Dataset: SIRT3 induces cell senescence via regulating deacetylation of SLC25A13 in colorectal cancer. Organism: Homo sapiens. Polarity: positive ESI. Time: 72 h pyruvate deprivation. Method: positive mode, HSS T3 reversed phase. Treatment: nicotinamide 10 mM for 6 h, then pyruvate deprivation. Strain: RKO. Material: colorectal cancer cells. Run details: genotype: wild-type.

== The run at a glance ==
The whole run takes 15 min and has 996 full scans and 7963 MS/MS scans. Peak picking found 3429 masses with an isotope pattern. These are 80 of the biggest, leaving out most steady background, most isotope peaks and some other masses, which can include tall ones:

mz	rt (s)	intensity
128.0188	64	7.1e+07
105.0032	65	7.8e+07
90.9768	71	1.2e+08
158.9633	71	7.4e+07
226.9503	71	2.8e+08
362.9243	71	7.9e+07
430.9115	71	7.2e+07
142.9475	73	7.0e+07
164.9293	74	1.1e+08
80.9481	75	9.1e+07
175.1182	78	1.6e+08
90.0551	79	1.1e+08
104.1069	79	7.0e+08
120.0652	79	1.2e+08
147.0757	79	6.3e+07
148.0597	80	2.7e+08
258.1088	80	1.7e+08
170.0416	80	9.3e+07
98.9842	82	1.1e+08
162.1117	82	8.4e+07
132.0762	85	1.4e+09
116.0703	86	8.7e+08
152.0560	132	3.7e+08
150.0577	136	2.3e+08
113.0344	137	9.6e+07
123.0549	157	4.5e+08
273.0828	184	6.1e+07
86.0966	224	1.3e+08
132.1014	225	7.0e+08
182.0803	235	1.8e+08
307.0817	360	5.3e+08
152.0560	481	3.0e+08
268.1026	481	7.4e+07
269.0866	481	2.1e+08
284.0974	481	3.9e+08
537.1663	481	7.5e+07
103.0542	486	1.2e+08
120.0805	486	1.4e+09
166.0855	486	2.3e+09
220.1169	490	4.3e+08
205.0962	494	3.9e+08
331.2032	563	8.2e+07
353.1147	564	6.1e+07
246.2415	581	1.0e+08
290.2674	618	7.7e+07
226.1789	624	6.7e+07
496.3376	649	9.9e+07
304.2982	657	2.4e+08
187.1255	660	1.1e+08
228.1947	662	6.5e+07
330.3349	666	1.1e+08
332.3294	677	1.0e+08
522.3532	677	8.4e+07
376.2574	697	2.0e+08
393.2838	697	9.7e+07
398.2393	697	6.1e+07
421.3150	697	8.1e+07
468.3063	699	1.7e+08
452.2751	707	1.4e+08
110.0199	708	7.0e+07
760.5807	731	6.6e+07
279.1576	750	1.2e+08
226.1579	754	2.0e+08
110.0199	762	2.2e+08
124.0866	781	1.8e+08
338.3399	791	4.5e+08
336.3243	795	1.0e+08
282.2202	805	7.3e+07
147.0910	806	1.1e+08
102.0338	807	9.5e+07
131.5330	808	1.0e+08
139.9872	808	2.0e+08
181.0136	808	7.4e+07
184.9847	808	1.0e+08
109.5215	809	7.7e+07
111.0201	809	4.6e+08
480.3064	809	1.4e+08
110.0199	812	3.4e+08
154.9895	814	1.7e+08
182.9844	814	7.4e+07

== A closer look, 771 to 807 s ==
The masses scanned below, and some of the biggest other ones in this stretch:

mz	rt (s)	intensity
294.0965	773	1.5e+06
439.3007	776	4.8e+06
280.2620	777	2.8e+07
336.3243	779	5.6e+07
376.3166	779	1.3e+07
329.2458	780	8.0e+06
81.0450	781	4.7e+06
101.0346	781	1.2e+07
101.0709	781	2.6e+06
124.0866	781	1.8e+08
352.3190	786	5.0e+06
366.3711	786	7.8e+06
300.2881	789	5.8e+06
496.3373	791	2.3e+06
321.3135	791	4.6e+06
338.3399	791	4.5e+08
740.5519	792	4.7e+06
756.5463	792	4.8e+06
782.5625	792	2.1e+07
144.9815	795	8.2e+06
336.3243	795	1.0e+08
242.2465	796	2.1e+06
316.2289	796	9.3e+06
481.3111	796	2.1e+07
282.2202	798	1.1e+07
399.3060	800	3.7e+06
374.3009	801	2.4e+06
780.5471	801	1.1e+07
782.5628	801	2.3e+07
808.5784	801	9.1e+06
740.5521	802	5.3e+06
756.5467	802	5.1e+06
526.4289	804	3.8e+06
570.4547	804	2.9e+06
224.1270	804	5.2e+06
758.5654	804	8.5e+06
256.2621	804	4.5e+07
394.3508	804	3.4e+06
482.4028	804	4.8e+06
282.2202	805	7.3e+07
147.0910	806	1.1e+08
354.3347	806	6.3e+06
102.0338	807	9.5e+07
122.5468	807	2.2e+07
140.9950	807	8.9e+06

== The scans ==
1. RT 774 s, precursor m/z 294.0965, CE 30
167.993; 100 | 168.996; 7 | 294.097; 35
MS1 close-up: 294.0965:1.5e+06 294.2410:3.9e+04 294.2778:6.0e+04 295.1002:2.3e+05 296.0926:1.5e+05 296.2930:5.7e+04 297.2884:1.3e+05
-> Tentative composition C15H20NOS2+.
Fragment ions: 167.993: C7H6NS2+ | 294.097: C15H20NOS2+ (precursor)

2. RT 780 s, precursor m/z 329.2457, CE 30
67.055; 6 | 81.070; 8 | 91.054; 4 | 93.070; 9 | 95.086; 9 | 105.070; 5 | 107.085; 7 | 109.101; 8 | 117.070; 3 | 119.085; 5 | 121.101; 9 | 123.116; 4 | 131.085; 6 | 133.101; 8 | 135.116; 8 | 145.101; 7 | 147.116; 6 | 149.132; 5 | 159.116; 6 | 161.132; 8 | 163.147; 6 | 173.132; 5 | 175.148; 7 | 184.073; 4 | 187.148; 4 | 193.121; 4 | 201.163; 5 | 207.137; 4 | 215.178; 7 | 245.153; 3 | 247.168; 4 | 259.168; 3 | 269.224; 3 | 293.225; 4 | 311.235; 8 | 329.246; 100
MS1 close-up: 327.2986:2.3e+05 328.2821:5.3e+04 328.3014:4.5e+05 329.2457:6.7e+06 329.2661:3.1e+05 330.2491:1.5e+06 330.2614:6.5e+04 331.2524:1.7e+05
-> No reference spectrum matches. Candidate ion formulas, none certain: C22H33O2+ 0.93. If C22H33O2+: peaks explained: 293.225 C22H29+, 259.168 C17H23O2+, 245.153 C16H21O2+, 207.137 C13H19O2+, 201.163 C15H21+, 193.121 C12H17O2+, 187.148 C14H19+, 175.148 C13H19+, 173.132 C13H17+, 163.147 C12H19+, 161.132 C12H17+, 159.116 C12H15+, 149.132 C11H17+, 147.116 C11H15+, 145.101 C11H13+, 135.116 C10H15+, 133.101 C10H13+, 131.085 C10H11+, 123.116 C9H15+, 121.101 C9H13+, 119.085 C9H11+, 117.070 C9H9+, 109.101 C8H13+, 107.085 C8H11+, 105.070 C8H9+, 95.086 C7H11+, 93.070 C7H9+, 91.054 C7H7+, 81.070 C6H9+, 67.055 C5H7+. Mass differences fit H2O to 311.235, 2 H2O to 293.225.

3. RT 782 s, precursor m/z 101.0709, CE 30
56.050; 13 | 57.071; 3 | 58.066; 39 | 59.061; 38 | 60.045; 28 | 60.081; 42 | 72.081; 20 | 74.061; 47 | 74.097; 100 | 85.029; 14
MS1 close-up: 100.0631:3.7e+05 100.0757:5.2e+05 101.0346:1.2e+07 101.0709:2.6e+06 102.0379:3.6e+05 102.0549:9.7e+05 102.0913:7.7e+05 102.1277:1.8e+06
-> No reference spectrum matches. No confident formula. Mass differences fit HCN to 74.061, C2H2O to 59.061, HNCO to 58.066. The spectrum may be mixed.

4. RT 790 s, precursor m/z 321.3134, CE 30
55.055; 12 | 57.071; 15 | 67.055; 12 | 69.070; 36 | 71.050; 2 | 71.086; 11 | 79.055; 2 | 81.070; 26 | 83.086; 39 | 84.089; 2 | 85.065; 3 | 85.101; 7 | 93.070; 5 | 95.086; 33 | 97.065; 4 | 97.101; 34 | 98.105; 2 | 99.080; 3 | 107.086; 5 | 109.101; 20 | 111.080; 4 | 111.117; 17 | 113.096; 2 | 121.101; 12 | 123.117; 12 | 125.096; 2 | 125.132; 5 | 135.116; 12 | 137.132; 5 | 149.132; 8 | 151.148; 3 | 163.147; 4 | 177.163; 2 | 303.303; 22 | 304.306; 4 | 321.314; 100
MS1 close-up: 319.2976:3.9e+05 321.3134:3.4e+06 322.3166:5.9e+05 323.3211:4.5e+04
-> C22H41O+; most likely C22H42O2 as [M+H-H2O]+. No structure assigned. Class: Fatty Acyls.
Fragment ions: 55.055: C4H7+ | 57.071: C4H9+ | 67.055: C5H7+ | 69.070: C5H9+ | 71.050: C4H7O+ | 71.086: C5H11+ | 79.055: C6H7+ | 81.070: C6H9+ | 83.086: C6H11+ | 85.065: C5H9O+ | 85.101: C6H13+ | 93.070: C7H9+ | 95.086: C7H11+ | 97.065: C6H9O+ | 97.101: C7H13+ | 99.080: C6H11O+ | 107.086: C8H11+ | 109.101: C8H13+ | 111.080: C7H11O+ | 111.117: C8H15+ | 113.096: C7H13O+ | 121.101: C9H13+ | 123.117: C9H15+ | 125.096: C8H13O+ | 125.132: C9H17+ | 135.116: C10H15+ | 137.132: C10H17+ | 149.132: C11H17+ | 151.148: C11H19+ | 163.147: C12H19+ | 177.163: C13H21+ | 321.314: C22H41O+ (precursor)

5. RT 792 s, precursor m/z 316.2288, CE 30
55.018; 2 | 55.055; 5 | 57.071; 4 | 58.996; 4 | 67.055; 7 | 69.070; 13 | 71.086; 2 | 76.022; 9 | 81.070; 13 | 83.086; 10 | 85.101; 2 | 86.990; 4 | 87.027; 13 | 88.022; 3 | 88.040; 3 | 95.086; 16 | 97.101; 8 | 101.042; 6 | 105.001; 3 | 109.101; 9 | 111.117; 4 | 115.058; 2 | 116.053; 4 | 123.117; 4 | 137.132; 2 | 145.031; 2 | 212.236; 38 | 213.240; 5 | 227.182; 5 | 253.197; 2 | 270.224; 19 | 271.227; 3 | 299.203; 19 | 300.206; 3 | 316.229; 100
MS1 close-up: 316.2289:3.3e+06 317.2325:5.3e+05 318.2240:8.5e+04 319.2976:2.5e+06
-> C17H34NO2S+; most likely C17H33NO2S as [M+H]+. No structure assigned. Class: Carboxylic acids and derivatives.
Fragment ions: 55.018: C3H3O+ | 55.055: C4H7+ | 57.071: C4H9+ | 58.996: C2H3S+ | 67.055: C5H7+ | 69.070: C5H9+ | 71.086: C5H11+ | 76.022: C2H6NS+ | 81.070: C6H9+ | 83.086: C6H11+ | 85.101: C6H13+ | 86.990: C3H3OS+ | 87.027: C4H7S+ | 88.022: C3H6NS+ | 88.040: C3H6NO2+ | 95.086: C7H11+ | 97.101: C7H13+ | 101.042: C5H9S+ | 105.001: C3H5O2S+ | 109.101: C8H13+ | 111.117: C8H15+ | 115.058: C6H11S+ | 116.053: C5H10NS+ | 123.117: C9H15+ | 137.132: C10H17+ | 145.031: C6H9O2S+ | 212.236: C14H30N+ | 227.182: C14H27S+ (C3H7NO2 lost) | 253.197: C16H29S+ (CH5NO2 lost) | 316.229: C17H34NO2S+ (precursor)
Structure candidates for C17H33NO2S [M+H]+, most likely first: 2-tridecyl-1,3-thiazolidine-4-carboxylic acid, CCCCCCCCCCCCCC1NC(C(=O)O)CS1, p=0.42 | not listed, p=0.58

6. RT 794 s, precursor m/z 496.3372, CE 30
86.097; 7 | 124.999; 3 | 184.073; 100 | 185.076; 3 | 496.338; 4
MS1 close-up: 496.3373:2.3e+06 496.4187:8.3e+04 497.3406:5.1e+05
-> Lipid: LPC 16:0 (C24H50NO7P, [M+H]+).
Fragment ions: 86.097: C5H12N+ | 184.073: C5H15NO4P+ | 496.338: C24H51NO7P+ (precursor)

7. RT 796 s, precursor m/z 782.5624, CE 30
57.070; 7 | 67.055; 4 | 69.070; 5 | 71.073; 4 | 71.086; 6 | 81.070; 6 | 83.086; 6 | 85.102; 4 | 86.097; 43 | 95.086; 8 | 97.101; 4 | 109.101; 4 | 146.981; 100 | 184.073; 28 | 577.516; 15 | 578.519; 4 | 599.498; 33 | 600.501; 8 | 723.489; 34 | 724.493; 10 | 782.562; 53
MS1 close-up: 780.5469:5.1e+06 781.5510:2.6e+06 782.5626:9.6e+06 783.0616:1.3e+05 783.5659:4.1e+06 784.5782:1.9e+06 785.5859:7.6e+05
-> Lipid PC 34:1 (C42H82NO8P, [M+Na]+); chains and positions are not fixed.
Fragment ions: 57.070: C4H9+ | 69.070: C5H9+ | 71.086: C5H11+ | 81.070: C6H9+ | 83.086: C6H11+ | 86.097: C5H12N+ | 95.086: C7H11+ | 109.101: C8H13+ | 146.981: C2H5NaO4P+ | 577.516: C35H70NaO4+ | 782.562: C42H82NNaO8P+ (precursor)

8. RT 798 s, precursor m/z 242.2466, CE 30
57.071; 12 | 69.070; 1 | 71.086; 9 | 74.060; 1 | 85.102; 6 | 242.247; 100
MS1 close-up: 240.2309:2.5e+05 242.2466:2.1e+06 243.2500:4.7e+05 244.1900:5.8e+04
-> Ion formula C15H32NO+; adduct and structure open.
Fragment ions: 57.071: C4H9+ | 69.070: C5H9+ | 71.086: C5H11+ | 74.060: C3H8NO+ | 85.102: C6H13+ | 242.247: C15H32NO+ (precursor)

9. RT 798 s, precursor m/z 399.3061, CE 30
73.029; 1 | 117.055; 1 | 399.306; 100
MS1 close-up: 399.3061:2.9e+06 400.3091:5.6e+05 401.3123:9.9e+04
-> C21H44NaO5+; most likely C21H44O5 as [M+Na]+. No structure assigned. Class: Organooxygen compounds. This ion alone may not settle the call.
Fragment ions: 73.029: C3H5O2+ | 117.055: C5H9O3+ | 399.306: C21H44NaO5+ (precursor)

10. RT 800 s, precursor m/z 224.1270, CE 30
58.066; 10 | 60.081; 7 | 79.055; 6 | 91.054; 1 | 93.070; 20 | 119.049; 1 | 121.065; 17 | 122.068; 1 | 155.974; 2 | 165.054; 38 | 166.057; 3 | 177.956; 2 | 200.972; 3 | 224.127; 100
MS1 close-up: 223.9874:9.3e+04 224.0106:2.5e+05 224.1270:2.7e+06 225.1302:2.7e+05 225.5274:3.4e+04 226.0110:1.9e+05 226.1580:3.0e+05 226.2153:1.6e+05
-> Ion formula C12H18NO3+; adduct and structure open.
Fragment ions: 58.066: C3H8N+ | 60.081: C3H10N+ | 79.055: C6H7+ | 93.070: C7H9+ | 121.065: C8H9O+ | 165.054: C9H9O3+ (C3H9N lost) | 224.127: C12H18NO3+ (precursor)

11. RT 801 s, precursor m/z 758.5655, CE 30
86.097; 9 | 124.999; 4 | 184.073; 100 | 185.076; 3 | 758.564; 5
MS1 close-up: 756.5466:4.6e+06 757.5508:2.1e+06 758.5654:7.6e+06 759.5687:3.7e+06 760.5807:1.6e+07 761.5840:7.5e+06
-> phosphatidylcholine; PC 34:2; C42H80NO8P; [M+H]+. Sum composition; the individual chains are not resolved.
Fragment ions: 86.097: C5H12N+ | 184.073: C5H15NO4P+ | 758.564: C42H81NO8P+ (precursor)

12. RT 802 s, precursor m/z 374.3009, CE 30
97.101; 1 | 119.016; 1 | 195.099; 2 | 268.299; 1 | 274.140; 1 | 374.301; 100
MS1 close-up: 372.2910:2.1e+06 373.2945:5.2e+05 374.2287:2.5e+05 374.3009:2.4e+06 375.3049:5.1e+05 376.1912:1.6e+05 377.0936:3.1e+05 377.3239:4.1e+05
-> Ion formula C22H41NNaO2+; adduct and structure open. This ion alone may not settle the call.

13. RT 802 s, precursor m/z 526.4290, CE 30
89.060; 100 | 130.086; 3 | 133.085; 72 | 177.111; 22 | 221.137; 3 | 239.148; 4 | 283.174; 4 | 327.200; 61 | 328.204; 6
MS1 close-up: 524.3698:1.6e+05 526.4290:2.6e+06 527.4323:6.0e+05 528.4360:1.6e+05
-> C27H60NO8+; most likely C27H56O8 as [M+NH4]+. No structure assigned. Class: Organooxygen compounds.
Fragment ions: 239.148: C10H23O6+ | 283.174: C12H27O7+
Structure candidates for C27H56O8 [M+NH4]+, most likely first: CCCCCCCCCCCCCOCCOCCOCCOCCOCCOCCOCCO, p=0.19 | CCCCCCCCCCCC(C)OCCOCCOCCOCCOCCOCCOCCO (in silico), p=0.10 | not listed, p=0.71

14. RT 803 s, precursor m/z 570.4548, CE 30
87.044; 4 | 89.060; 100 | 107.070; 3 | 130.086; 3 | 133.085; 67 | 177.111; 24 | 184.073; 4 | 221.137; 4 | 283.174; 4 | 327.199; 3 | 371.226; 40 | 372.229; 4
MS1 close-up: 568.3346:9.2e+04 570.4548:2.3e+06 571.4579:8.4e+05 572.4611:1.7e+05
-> C29H64NO9+; most likely C29H60O9 as [M+NH4]+. No structure assigned. Class: Organooxygen compounds.
Fragment ions: 87.044: C4H7O2+ | 89.060: C4H9O2+ | 133.085: C6H13O3+ | 177.111: C8H17O4+
Structure candidates for C29H60O9 [M+NH4]+, most likely first: CCCCCCCCCCCC(C)OCCOCCOCCOCCOCCOCCOCCOCCO, p=0.26 | CCCCCCCCCCCCCOCCOCCOCCOCCOCCOCCOCCOCCO, p=0.14 | CCCCCCCCCCC(CC)OCCOCCOCCOCCOCCOCCOCCOCCO (in silico), p=0.04 | CCCCCCC(CCCCCC)OCCOCCOCCOCCOCCOCCOCCOCCO (in silico), p=0.03 | not listed, p=0.53

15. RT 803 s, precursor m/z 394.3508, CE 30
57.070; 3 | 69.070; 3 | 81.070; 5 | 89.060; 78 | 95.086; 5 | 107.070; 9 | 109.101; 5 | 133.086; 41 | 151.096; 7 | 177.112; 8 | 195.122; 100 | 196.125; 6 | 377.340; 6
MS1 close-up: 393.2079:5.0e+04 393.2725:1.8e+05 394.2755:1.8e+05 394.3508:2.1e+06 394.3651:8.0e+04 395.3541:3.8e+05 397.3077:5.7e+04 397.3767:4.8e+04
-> C21H48NO5+; most likely C21H44O5 as [M+NH4]+. No structure assigned. Class: Organooxygen compounds.
Fragment ions: 81.070: C6H9+ | 95.086: C7H11+ | 107.070: C4H11O3+ | 109.101: C8H13+ | 151.096: C6H15O4+ | 195.122: C8H19O5+
Structure candidates for C21H44O5 [M+NH4]+, most likely first: 2-[2-[2-(2-tridecoxyethoxy)ethoxy]ethoxy]ethanol, CCCCCCCCCCCCCOCCOCCOCCOCCO, p=0.13 | 2-[2-[2-(2-tridecan-7-yloxyethoxy)ethoxy]ethoxy]ethanol, CCCCCCC(CCCCCC)OCCOCCOCCOCCO, p=0.06 | CCCCCCCCCCCC(C)OCCOCCOCCOCCO (in silico), p=0.04 | not listed, p=0.77

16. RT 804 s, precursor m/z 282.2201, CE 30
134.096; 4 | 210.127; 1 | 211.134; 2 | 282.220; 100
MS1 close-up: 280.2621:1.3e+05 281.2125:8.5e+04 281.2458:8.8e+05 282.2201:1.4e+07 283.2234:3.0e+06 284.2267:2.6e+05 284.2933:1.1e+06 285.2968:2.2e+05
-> Ion formula C20H28N+; adduct and structure open.
Fragment ions: 134.096: C9H12N+ | 210.127: C15H16N+ (C5H12 lost) | 211.134: C15H17N+• | 282.220: C20H28N+ (precursor)
Structure candidates for C20H27N [M+H]+, most likely first: N-phenyl-4-(2,4,4-trimethylpentan-2-yl)aniline, CC(C)(C)CC(C)(C)c1ccc(Nc2ccccc2)cc1, p=0.26 | not listed, p=0.74

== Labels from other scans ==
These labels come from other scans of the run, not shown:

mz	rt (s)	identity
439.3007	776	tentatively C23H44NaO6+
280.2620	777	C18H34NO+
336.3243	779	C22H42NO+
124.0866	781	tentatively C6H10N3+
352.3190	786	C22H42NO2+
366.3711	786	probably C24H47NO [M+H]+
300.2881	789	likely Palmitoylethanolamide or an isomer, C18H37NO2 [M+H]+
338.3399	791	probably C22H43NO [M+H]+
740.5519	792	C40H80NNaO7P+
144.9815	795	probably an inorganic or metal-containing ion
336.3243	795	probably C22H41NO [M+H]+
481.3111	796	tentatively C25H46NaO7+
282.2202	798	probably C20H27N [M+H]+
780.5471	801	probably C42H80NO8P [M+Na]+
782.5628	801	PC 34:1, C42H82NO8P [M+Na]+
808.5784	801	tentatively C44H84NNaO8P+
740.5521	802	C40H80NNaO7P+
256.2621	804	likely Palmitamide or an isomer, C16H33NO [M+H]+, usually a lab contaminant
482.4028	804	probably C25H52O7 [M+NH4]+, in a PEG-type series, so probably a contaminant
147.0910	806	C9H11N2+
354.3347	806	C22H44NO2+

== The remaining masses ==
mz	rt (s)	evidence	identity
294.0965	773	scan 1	tentatively C15H20NOS2+
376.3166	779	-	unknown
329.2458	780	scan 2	unknown
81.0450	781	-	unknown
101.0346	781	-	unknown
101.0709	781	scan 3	unknown
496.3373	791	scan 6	LPC 16:0, C24H50NO7P [M+H]+
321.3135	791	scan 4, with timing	probably [M+H-NH3]+ of the molecule that gives 338.3399 (C22H43NO)
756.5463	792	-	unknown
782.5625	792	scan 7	PC 34:1, C42H82NO8P [M+Na]+
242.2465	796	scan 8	C15H32NO+
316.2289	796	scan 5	probably C17H33NO2S [M+H]+
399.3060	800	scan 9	probably C21H44O5 [M+Na]+, in a PEG-type series, so probably a contaminant
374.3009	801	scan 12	probably C22H41NNaO2+
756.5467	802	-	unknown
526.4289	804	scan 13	probably C27H56O8 [M+NH4]+, in a PEG-type series, so probably a contaminant
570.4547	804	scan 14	probably C29H60O9 [M+NH4]+, in a PEG-type series, so probably a contaminant
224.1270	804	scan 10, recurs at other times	C12H18NO3+ (perhaps background, or a peak's tail)
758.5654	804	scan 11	PC 34:2, C42H80NO8P [M+H]+
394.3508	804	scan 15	probably C21H44O5 [M+NH4]+, in a PEG-type series, so probably a contaminant
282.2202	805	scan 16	C20H28N+
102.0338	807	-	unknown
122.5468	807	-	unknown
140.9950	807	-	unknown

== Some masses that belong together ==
- At 791 s, 2 masses probably come from one molecule, C22H43NO: 338.3399 [M+H]+ and 321.3135 [M+H-NH3]+.